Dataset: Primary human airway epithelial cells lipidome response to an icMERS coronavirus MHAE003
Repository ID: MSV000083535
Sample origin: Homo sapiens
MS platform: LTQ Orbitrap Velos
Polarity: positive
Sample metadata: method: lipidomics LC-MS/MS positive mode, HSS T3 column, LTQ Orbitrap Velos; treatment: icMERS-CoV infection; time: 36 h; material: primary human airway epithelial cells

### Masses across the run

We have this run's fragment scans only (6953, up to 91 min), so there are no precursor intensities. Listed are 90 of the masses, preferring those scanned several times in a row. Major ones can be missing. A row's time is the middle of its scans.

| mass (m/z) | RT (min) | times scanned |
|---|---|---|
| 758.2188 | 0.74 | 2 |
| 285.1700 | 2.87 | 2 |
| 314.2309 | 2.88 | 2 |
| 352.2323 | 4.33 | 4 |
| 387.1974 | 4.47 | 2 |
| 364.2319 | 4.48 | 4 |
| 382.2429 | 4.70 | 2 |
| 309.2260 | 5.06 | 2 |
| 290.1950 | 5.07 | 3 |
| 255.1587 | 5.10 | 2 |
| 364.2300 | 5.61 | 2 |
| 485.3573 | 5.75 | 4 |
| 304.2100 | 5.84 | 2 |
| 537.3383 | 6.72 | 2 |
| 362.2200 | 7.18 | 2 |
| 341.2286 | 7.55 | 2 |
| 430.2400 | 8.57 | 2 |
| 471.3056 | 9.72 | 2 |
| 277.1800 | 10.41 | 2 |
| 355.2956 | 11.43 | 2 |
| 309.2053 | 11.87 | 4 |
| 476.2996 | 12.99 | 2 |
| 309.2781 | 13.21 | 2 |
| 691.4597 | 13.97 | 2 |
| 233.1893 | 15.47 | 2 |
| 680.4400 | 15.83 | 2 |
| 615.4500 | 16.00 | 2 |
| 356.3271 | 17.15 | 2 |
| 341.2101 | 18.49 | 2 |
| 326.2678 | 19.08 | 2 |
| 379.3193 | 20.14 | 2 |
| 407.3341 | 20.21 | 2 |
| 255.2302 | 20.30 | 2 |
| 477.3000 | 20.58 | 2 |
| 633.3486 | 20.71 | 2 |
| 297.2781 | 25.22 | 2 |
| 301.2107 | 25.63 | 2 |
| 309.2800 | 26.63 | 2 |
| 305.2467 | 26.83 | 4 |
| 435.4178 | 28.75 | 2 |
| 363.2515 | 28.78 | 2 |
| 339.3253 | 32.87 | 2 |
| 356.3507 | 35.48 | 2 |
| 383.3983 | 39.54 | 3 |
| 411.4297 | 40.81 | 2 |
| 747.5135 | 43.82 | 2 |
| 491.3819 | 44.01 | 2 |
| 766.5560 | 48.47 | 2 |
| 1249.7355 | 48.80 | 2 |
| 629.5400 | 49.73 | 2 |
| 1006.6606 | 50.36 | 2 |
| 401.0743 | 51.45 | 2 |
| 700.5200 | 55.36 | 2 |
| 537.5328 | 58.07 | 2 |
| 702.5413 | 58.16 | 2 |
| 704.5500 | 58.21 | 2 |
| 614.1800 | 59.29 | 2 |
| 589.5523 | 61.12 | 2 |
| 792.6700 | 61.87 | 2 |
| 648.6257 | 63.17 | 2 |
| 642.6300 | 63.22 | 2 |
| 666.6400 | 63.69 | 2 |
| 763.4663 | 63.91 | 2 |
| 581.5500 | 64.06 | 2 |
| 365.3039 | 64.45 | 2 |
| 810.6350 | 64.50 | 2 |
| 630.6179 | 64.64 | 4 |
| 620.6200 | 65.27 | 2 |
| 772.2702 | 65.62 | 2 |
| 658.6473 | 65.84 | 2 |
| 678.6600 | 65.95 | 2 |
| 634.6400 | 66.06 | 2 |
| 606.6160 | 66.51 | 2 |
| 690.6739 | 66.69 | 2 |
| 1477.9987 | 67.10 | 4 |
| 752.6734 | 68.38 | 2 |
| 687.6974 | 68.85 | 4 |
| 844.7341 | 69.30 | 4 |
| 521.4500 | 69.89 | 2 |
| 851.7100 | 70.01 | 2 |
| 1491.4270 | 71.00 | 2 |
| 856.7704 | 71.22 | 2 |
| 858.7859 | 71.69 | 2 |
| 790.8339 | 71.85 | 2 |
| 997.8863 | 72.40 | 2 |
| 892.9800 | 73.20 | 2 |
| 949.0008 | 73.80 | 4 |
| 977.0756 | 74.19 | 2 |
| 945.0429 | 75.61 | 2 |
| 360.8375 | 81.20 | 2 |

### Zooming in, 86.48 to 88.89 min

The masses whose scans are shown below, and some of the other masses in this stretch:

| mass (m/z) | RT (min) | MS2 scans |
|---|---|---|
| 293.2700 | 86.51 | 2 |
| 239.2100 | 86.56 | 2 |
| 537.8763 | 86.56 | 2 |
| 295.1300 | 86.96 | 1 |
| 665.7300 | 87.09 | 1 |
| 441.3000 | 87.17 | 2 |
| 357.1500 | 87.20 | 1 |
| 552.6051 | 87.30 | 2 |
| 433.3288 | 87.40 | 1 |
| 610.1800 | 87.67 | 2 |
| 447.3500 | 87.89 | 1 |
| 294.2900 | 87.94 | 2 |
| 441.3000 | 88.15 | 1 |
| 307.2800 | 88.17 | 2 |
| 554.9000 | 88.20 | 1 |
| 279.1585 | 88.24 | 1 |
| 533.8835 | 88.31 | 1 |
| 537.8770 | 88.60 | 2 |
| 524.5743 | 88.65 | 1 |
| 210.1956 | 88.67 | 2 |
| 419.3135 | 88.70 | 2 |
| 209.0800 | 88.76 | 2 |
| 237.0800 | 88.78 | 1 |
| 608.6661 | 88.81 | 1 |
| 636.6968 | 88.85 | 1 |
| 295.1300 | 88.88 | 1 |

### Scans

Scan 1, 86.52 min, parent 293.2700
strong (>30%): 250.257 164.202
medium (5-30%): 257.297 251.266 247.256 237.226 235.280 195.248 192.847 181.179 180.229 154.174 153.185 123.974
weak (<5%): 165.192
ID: Composition C17H33N4+; not identified further. A better scan would help confirm this. Some main peaks are unassigned, so the spectrum may be mixed.

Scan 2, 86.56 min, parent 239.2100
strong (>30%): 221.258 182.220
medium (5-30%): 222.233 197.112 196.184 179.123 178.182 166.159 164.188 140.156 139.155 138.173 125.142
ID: Composition C14H27N2O+; not identified further. A better scan would help confirm this. Some main peaks are unassigned, so the spectrum may be mixed.

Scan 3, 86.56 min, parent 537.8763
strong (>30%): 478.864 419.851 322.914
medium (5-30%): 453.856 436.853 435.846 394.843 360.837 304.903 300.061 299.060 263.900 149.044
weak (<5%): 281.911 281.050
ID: Reads as inorganic or metal-containing ion.

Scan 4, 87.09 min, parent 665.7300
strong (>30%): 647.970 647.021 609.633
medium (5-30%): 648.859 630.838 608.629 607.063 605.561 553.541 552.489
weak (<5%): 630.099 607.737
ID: Reads as inorganic or metal-containing ion.

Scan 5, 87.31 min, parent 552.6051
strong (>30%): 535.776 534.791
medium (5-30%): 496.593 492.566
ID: Tentative composition C37H78NO+.

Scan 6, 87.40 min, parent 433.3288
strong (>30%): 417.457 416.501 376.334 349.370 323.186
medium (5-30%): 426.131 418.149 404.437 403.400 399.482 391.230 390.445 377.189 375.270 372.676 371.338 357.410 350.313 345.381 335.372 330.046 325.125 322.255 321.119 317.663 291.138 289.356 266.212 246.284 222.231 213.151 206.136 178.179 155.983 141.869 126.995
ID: Tentative composition C27H45O4+. Some main peaks are unassigned, so the spectrum may be mixed.

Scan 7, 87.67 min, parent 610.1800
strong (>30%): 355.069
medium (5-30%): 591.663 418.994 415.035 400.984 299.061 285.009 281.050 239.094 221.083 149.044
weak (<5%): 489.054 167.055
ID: Reads as siloxane background ion.

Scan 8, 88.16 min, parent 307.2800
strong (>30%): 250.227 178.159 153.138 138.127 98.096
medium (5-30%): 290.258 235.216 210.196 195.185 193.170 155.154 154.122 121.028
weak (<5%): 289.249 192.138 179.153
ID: Fragments with one fitting formula: 98.096 C6H12N+. No confident formula. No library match.

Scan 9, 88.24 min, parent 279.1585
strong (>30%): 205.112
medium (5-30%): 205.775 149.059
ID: Tentative composition C16H23O4+. A better scan would help confirm this. Some main peaks are unassigned, so the spectrum may be mixed.

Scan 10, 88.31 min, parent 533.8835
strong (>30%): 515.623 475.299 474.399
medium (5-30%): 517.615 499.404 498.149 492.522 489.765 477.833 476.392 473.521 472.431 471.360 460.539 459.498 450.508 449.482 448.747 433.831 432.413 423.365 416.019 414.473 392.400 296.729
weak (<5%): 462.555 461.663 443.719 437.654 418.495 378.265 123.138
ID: Reads as inorganic or metal-containing ion. A better scan would help confirm this.

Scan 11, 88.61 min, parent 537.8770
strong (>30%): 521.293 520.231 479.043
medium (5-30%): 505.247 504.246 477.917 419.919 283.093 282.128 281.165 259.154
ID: Reads as inorganic or metal-containing ion. A better scan would help confirm this.

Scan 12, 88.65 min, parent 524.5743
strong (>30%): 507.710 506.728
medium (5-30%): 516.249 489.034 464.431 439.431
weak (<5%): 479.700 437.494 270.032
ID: Tentative composition C35H74NO+. A better scan would help confirm this.

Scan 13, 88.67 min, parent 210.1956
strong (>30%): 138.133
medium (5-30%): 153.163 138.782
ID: Composition C12H24N3+; not identified further. A better scan would help confirm this. Some main peaks are unassigned, so the spectrum may be mixed.

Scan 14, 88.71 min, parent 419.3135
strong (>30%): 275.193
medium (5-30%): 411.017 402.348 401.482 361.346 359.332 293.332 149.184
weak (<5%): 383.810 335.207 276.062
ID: Tentative composition C26H43O4+. A better scan would help confirm this. Some main peaks are unassigned, so the spectrum may be mixed.

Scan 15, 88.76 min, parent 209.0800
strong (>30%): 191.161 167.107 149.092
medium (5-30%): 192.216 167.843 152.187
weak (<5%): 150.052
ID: No confident formula. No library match.

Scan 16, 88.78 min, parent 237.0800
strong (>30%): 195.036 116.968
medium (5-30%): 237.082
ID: Reads as inorganic or metal-containing ion.

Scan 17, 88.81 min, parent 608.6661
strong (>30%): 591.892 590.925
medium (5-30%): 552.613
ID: Reads as inorganic or metal-containing ion. A better scan would help confirm this.

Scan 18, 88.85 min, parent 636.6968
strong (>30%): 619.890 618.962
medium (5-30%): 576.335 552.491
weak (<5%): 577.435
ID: Reads as inorganic or metal-containing ion.

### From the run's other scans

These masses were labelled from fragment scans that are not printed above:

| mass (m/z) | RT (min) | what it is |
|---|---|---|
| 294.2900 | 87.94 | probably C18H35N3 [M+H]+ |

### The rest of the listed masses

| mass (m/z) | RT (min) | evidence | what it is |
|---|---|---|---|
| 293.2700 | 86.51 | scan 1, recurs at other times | probably C17H33N4+ (the spectrum may be mixed) (perhaps background, or a peak's tail) |
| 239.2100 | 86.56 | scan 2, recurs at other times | probably C14H27N2O+ (the spectrum may be mixed) (perhaps background, or a peak's tail) |
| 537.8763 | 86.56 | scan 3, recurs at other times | probably an inorganic or metal-containing ion (perhaps background, or a peak's tail) |
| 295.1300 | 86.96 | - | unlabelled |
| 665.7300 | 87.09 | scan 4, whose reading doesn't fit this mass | unlabelled |
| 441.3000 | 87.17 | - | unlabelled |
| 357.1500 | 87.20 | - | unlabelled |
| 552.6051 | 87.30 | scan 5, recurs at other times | tentatively C37H78NO+ (perhaps background, or a peak's tail) |
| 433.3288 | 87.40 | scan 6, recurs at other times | tentatively C27H45O4+ (the spectrum may be mixed) (perhaps background, or a peak's tail) |
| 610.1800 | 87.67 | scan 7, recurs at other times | probably a siloxane background ion (perhaps background, or a peak's tail) |
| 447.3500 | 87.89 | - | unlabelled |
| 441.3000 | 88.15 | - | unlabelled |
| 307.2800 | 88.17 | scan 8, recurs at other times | unlabelled (perhaps background, or a peak's tail) |
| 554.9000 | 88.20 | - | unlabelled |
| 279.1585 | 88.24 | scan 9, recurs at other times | tentatively C16H23O4+ (the spectrum may be mixed) (perhaps background, or a peak's tail) |
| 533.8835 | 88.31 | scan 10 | probably an inorganic or metal-containing ion |
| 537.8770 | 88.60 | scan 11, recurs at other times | probably an inorganic or metal-containing ion (perhaps background, or a peak's tail) |
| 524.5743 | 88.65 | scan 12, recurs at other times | tentatively C35H74NO+ (perhaps background, or a peak's tail) |
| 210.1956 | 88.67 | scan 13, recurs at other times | probably C12H24N3+ (the spectrum may be mixed) (perhaps background, or a peak's tail) |
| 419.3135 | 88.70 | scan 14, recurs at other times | tentatively C26H43O4+ (the spectrum may be mixed) (perhaps background, or a peak's tail) |
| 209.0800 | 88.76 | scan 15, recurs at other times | unlabelled (perhaps background, or a peak's tail) |
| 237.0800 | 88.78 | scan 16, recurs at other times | probably an inorganic or metal-containing ion (perhaps background, or a peak's tail) |
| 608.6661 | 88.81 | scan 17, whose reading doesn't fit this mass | unlabelled |
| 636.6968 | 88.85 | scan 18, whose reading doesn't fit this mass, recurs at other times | unlabelled (perhaps background, or a peak's tail) |
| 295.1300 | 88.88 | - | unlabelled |